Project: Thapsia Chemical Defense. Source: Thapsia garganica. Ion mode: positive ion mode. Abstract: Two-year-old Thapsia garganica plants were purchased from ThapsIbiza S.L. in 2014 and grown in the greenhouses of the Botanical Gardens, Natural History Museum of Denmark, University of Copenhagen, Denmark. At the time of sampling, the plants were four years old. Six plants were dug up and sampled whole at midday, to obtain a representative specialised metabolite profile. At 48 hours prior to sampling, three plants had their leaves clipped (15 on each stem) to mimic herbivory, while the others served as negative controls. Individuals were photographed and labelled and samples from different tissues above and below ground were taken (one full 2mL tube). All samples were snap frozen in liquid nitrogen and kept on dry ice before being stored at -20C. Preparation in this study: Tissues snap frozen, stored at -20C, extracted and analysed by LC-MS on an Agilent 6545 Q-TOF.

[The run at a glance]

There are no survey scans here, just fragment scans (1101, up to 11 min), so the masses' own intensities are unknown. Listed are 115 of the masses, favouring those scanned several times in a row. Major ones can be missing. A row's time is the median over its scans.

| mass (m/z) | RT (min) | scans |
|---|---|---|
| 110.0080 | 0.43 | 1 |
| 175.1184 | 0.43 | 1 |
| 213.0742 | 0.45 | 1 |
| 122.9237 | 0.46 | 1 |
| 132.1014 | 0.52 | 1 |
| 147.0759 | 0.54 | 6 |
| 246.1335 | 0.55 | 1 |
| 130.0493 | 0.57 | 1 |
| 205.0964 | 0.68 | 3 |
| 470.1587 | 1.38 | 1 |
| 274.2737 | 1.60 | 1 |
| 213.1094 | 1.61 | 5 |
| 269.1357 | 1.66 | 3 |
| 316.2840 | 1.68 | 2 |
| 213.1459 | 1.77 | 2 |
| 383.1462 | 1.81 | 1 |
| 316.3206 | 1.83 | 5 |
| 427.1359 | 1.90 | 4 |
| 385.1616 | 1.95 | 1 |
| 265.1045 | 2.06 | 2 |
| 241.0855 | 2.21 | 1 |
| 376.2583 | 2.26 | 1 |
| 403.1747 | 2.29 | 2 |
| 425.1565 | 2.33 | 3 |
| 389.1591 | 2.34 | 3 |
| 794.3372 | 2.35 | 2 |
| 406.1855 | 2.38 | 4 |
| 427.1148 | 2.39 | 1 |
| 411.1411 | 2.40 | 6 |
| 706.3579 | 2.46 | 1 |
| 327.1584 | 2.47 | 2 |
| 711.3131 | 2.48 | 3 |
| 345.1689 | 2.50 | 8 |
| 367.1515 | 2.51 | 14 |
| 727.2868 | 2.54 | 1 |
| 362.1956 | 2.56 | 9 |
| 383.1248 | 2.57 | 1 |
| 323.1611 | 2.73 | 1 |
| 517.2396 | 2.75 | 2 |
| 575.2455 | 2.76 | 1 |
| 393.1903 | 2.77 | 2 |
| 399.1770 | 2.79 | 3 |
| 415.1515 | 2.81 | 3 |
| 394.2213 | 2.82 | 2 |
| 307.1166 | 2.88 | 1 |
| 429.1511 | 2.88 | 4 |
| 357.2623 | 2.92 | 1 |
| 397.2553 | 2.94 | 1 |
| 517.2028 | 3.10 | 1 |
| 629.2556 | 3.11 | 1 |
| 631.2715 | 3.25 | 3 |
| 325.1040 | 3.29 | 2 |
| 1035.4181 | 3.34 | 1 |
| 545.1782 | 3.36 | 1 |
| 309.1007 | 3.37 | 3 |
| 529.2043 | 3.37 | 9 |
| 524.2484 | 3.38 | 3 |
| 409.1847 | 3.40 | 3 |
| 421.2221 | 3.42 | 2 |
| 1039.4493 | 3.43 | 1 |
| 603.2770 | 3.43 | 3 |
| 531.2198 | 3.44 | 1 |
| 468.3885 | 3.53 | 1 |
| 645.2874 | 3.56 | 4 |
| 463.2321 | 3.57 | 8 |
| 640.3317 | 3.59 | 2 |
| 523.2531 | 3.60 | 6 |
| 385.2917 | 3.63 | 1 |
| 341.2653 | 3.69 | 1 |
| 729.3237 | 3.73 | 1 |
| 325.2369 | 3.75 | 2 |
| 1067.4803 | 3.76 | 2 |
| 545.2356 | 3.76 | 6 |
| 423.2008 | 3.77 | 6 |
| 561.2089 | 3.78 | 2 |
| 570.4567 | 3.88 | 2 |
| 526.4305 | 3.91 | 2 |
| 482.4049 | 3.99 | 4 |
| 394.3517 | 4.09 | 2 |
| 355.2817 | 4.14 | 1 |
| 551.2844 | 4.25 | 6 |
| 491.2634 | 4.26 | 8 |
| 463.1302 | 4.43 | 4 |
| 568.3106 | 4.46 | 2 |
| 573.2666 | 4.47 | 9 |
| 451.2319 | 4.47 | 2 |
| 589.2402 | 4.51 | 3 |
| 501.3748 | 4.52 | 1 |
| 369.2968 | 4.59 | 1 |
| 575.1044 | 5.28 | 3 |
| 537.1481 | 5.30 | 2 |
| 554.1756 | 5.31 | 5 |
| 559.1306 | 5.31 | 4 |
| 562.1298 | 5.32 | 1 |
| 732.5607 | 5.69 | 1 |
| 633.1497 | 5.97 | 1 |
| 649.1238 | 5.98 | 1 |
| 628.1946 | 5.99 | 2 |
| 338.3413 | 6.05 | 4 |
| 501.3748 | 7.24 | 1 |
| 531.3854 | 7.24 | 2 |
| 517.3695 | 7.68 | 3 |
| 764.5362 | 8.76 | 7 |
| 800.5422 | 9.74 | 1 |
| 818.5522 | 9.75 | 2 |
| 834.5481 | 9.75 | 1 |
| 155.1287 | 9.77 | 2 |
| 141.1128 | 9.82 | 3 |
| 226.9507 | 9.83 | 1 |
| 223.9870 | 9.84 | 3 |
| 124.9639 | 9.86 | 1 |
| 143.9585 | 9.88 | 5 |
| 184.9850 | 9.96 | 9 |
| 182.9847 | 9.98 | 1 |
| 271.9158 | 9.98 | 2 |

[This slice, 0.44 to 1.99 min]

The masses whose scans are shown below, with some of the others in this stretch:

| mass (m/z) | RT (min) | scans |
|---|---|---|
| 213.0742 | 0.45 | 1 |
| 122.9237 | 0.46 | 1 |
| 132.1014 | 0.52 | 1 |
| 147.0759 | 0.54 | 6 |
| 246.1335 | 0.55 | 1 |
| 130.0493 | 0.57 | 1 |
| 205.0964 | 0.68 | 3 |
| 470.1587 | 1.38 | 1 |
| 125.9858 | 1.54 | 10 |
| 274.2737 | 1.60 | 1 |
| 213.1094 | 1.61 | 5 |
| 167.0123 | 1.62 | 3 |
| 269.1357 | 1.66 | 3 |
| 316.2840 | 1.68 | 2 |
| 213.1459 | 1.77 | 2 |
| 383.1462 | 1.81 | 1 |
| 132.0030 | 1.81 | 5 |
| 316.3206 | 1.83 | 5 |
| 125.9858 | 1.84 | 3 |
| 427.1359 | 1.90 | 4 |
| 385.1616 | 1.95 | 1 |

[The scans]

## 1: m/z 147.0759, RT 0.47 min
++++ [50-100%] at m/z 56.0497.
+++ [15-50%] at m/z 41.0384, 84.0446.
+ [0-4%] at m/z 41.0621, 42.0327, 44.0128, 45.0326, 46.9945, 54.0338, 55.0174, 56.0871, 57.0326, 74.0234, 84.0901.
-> Level 3: C5H10N2O3 | [M+H]+ | Glutamine or isomer | N=C(O)CCC(N)C(=O)O. Belongs to Organic acids and derivatives / Carboxylic acids and derivatives.
Annotated peaks:
  41.0384 C3H5+
  44.0128 CH2NO+
  56.0497 C3H6N+
  57.0326 C3H5O+
  84.0446 C4H6NO+

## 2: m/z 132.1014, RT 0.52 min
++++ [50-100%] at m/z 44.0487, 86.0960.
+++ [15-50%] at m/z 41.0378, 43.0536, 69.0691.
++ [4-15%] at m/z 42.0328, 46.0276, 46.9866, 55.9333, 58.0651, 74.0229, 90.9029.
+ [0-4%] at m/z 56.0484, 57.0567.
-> Level 3: C6H13NO2 | [M+H]+ | Leucine or isomer | CC(C)CC(N)C(=O)O Ambiguous: Isoleucine (CCC(C)C(N)C(=O)O) fits too. Compound class: Organic acids and derivatives / Carboxylic acids and derivatives.
Annotated peaks:
  41.0378 C3H5+
  43.0536 C3H7+
  44.0487 C2H6N+
  69.0691 C5H9+
  86.0960 C5H12N+

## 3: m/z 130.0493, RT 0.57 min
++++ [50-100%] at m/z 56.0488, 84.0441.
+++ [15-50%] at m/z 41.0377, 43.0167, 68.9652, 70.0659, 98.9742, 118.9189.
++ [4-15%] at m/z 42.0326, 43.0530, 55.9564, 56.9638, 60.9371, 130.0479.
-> Comes out with scan 1, and together they fit one molecule, C5H10N2O3, as [M+H]+ there and [M+H-NH3]+ here. So this ion is probably C5H8NO3+.
Possible structures for C5H7NO3 [M+H]+ (probability):
  Pyroglutamic acid, O=C1CCC(C(=O)O)N1 0.07
  4-Oxoproline, O=C1CNC(C(=O)O)C1 0.05
  not listed 0.88
Annotated peaks:
  41.0377 C3H5+
  42.0326 C2H4N+
  43.0167 C2H3O+
  43.0530 C3H7+
  56.0488 C3H6N+
  84.0441 C4H6NO+

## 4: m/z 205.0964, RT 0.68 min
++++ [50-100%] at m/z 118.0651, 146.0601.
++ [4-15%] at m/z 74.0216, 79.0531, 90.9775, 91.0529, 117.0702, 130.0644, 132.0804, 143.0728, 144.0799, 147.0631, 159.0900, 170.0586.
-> [M+H]+ of Tryptophan (C11H12N2O2); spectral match. NC(Cc1c[nH]c2ccccc12)C(=O)O. (Indoles and derivatives).
Annotated peaks:
  91.0529 C7H7+
  117.0702 C9H9+
  118.0651 C8H8N+
  130.0644 C9H8N+ indolylmethyl (quinolinium)
  132.0804 C9H10N+
  143.0728 C10H9N+•
  144.0799 C10H10N+
  146.0601 C9H8NO+
  159.0900 C10H11N2+ tryptophan immonium
  170.0586 C11H8NO+

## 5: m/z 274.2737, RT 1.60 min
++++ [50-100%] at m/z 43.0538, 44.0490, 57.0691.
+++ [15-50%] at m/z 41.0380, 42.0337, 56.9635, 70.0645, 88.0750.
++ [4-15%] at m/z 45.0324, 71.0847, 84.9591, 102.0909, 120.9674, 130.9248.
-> Likely formula C16H35NO2 ([M+H]+, ion C16H36NO2+). (p = 0.77).
Annotated peaks:
  41.0380 C3H5+
  42.0337 C2H4N+
  43.0538 C3H7+
  44.0490 C2H6N+
  45.0324 C2H5O+
  57.0691 C4H9+
  70.0645 C4H8N+
  71.0847 C5H11+
  88.0750 C4H10NO+
  102.0909 C5H12NO+

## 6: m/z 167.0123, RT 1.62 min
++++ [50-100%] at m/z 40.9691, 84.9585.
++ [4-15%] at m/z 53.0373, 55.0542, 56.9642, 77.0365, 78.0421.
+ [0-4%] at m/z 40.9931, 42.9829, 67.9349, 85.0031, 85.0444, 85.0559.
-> Likely inorganic or metal-containing ion. (p = 0.80)

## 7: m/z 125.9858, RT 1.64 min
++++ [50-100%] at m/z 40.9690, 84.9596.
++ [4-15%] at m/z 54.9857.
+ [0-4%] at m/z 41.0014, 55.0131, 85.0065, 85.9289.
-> Likely inorganic or metal-containing ion. (p = 0.80)

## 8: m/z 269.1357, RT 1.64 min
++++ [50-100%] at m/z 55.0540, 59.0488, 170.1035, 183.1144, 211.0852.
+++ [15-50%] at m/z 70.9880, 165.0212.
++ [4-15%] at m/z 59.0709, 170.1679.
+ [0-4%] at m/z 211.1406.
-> Best ion formula, uncertain: C12H22NaO5+. This ion alone may not settle the call.

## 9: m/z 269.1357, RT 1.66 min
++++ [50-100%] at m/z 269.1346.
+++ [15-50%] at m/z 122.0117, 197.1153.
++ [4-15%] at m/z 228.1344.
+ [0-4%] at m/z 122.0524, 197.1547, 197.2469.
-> Likely formula C12H22O5 ([M+Na]+, ion C12H22NaO5+). This ion alone may not settle the call. (p = 0.92)

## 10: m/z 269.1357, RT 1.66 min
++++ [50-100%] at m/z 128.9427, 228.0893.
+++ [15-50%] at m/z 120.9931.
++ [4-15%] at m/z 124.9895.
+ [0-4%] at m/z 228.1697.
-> Best ion formula, uncertain: C12H22NaO5+. This ion alone may not settle the call. Much of the strong signal is not assigned to this ion.

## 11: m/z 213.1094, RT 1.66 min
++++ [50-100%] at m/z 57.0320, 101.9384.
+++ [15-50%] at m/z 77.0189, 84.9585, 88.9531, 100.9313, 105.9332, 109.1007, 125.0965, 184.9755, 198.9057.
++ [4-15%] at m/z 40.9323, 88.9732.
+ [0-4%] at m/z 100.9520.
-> Best ion formula, uncertain: C9H18NaO4+. The call may need more than this one scan. Much of the strong signal is not assigned to this ion.

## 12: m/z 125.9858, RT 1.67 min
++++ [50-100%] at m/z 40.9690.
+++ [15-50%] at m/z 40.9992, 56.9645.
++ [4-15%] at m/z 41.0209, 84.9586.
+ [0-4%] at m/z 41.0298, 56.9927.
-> Likely inorganic or metal-containing ion. (p = 0.80)

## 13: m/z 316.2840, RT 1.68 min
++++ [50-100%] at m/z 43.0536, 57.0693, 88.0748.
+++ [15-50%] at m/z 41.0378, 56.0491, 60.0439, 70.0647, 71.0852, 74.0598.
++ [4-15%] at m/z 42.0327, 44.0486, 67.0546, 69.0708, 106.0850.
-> Likely formula C18H37NO3 ([M+H]+, ion C18H38NO3+). (p = 0.76).
Annotated peaks:
  41.0378 C3H5+
  42.0327 C2H4N+
  43.0536 C3H7+
  44.0486 C2H6N+
  56.0491 C3H6N+
  57.0693 C4H9+
  60.0439 C2H6NO+
  67.0546 C5H7+
  69.0708 C5H9+
  70.0647 C4H8N+
  71.0852 C5H11+
  74.0598 C3H8NO+
  88.0748 C4H10NO+
  106.0850 C4H12NO2+

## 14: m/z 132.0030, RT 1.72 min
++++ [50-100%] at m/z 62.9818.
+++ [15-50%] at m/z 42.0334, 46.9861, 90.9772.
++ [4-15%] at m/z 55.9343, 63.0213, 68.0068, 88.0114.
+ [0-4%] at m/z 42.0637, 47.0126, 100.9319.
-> Likely inorganic or metal-containing ion. (p = 0.80)

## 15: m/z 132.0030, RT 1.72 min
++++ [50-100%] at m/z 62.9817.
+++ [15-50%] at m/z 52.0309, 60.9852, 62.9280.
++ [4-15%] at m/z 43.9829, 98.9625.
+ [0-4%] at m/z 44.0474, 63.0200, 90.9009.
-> Likely inorganic or metal-containing ion. (p = 0.80)

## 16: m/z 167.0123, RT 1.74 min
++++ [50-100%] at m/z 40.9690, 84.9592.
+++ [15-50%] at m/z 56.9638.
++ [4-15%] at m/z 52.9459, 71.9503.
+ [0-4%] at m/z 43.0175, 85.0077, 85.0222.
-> Likely inorganic or metal-containing ion. (p = 0.80)

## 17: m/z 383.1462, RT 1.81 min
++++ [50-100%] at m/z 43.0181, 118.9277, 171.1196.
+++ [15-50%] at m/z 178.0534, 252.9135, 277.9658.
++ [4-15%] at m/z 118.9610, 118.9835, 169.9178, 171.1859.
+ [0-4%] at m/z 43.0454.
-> Ion formula C20H24NaO6+; adduct and structure open. A better scan would help confirm this. Much of the strong signal is not assigned to this ion.

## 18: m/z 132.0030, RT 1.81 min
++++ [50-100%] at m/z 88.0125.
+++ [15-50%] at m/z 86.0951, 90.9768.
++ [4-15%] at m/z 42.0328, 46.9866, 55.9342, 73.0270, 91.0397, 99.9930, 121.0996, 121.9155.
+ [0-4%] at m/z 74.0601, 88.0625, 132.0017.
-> Probably not a sample metabolite as such: salt cluster ion, C3H4NO2Na2+. A better scan would help confirm this. (p = 0.95)

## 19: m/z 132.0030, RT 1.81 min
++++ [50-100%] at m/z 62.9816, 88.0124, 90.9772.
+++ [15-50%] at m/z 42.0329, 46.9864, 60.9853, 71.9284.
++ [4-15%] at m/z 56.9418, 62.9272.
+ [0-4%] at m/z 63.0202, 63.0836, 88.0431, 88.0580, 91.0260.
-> Likely inorganic or metal-containing ion. (p = 0.80)

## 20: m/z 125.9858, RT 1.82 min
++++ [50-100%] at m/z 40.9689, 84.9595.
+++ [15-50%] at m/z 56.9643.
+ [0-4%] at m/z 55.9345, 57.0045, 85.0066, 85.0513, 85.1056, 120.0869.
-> Likely inorganic or metal-containing ion. (p = 0.80)

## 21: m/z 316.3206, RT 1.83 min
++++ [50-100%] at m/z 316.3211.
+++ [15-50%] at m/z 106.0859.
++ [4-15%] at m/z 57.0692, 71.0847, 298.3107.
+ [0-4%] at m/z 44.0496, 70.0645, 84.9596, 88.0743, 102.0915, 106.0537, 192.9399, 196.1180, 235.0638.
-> [M+H]+ of C19H41NO2; a weak lead is 2-[2-hydroxyethyl(pentadecyl)amino]ethanol, CCCCCCCCCCCCCCCN(CCO)CCO or something close to it. (p = 0.51).
Annotated peaks:
  44.0496 C2H6N+
  57.0692 C4H9+
  70.0645 C4H8N+
  71.0847 C5H11+
  88.0743 C4H10NO+
  102.0915 C5H12NO+
  106.0859 C4H12NO2+
  298.3107 C19H40NO+
  316.3211 C19H42NO2+ precursor

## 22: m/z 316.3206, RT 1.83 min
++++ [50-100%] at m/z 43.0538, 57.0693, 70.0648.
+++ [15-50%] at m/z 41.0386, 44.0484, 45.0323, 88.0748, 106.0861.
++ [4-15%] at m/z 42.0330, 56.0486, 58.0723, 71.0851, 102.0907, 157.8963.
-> Likely formula C19H41NO2 ([M+H]+, ion C19H42NO2+). (p = 0.92). Likely class: Organonitrogen compounds.
Possible structures for C19H41NO2 [M+H]+ (probability):
  2-[2-hydroxyethyl(pentadecyl)amino]ethanol, CCCCCCCCCCCCCCCN(CCO)CCO 0.44
  2-[2-hydroxyethyl(13-methyltetradecyl)amino]ethanol, CC(C)CCCCCCCCCCCCN(CCO)CCO 0.04
  not listed 0.52
Annotated peaks:
  41.0386 C3H5+
  42.0330 C2H4N+
  43.0538 C3H7+
  44.0484 C2H6N+
  45.0323 C2H5O+
  56.0486 C3H6N+
  57.0693 C4H9+
  70.0648 C4H8N+
  71.0851 C5H11+
  88.0748 C4H10NO+
  102.0907 C5H12NO+
  106.0861 C4H12NO2+

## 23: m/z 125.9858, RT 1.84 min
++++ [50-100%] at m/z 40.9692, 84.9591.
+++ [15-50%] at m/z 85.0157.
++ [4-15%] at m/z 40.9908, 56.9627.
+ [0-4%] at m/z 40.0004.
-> Likely inorganic or metal-containing ion. (p = 0.80)

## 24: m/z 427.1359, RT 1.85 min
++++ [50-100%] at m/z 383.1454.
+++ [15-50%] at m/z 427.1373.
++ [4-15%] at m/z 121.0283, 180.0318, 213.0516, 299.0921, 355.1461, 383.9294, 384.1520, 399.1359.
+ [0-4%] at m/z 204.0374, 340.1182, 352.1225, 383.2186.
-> Best ion formula, uncertain: C21H24NaO8+. A better scan would help confirm this. (p = 0.71).
Annotated peaks:
  121.0283 C7H5O2+
  213.0516 C11H10NaO3+
  299.0921 C17H15O5+
  383.1454 C20H24NaO6+
  427.1373 C21H24NaO8+ precursor

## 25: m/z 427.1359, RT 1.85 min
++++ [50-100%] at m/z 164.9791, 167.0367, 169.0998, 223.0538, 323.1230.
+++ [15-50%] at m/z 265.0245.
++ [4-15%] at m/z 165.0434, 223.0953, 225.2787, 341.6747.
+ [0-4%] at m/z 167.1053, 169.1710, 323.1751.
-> Likely formula C21H24O8 ([M+Na]+, ion C21H24NaO8+). A better scan would help confirm this. (p = 0.72).
Annotated peaks:
  169.0998 C13H13+
  223.0953 C12H15O4+
  323.1230 C18H20NaO4+

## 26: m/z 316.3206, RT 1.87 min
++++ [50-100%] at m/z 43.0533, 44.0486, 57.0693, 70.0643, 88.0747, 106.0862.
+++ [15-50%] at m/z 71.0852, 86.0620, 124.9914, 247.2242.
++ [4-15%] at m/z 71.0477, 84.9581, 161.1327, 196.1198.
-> Ion formula C19H42NO2+; adduct and structure open. (p = 1.00).
Annotated peaks:
  43.0533 C3H7+
  57.0693 C4H9+
  71.0477 C4H7O+
  71.0852 C5H11+

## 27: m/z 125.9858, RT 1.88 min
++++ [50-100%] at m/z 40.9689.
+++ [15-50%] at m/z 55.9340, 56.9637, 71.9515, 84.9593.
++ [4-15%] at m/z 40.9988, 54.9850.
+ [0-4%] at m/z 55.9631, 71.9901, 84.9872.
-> Likely inorganic or metal-containing ion. (p = 0.80)

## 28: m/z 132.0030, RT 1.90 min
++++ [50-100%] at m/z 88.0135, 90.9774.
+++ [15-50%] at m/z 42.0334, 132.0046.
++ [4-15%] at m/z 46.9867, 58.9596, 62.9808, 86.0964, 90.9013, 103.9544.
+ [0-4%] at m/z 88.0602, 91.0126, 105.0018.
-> Probably not a sample metabolite as such: salt cluster ion, C3H4NO2Na2+. A better scan would help confirm this. (p = 0.95)

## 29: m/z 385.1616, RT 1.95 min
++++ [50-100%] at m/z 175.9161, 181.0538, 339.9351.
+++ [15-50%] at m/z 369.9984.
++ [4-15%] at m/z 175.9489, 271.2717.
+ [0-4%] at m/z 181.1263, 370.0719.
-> Best ion formula, uncertain: C20H26NaO6+. A better scan would help confirm this. Much of the strong signal is not assigned to this ion.

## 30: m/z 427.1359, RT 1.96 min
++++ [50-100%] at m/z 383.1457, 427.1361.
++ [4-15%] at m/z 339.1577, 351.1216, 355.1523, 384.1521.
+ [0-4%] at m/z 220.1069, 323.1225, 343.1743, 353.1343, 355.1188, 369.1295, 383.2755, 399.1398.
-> Likely formula C21H24O8 ([M+Na]+, ion C21H24NaO8+). (p = 0.77).
Annotated peaks:
  383.1457 C20H24NaO6+
  427.1361 C21H24NaO8+ precursor

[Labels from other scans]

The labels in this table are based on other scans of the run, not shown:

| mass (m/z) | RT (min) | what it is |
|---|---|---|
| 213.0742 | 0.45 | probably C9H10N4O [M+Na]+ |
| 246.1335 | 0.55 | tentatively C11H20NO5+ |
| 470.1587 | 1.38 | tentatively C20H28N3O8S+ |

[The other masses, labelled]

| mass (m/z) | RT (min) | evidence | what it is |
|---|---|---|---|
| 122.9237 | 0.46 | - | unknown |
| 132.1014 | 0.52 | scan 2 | tentatively Leucine or an isomer, C6H13NO2 [M+H]+ |
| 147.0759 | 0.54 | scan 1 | tentatively Glutamine or an isomer, C5H10N2O3 [M+H]+ |
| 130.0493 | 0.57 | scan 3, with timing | probably [M+H-NH3]+ of the molecule that gives 147.0759 (tentatively Glutamine or an isomer) |
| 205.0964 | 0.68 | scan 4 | putatively Tryptophan, C11H12N2O2 [M+H]+ |
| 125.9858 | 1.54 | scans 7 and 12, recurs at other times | probably an inorganic or metal-containing ion (perhaps background, or a peak's tail) |
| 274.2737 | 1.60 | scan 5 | probably C16H35NO2 [M+H]+ |
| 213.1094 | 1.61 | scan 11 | tentatively C9H18NaO4+ (the spectrum may be mixed) |
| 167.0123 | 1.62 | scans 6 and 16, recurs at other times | probably an inorganic or metal-containing ion (perhaps background, or a peak's tail) |
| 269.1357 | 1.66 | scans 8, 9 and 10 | probably C12H22O5 [M+Na]+ |
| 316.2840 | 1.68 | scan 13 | probably C18H37NO3 [M+H]+ |
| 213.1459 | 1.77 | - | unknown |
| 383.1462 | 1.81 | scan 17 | probably C20H24NaO6+ (the spectrum may be mixed) |
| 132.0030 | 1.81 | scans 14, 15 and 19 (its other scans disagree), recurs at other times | probably an inorganic or metal-containing ion (perhaps background, or a peak's tail) |
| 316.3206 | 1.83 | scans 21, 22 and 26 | tentatively 2-[2-hydroxyethyl(pentadecyl)amino]ethanol or an isomer, C19H41NO2 [M+H]+, usually a lab contaminant |
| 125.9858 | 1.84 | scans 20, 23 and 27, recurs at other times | probably an inorganic or metal-containing ion (perhaps background, or a peak's tail) |
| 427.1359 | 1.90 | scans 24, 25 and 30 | probably C21H24O8 [M+Na]+ |
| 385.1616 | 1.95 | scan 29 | tentatively C20H26NaO6+ (the spectrum may be mixed) |

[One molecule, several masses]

- At 0.54 min, 2 masses probably come from one molecule, tentatively Glutamine or an isomer (C5H10N2O3): 147.0759 [M+H]+ and 130.0493 [M+H-NH3]+.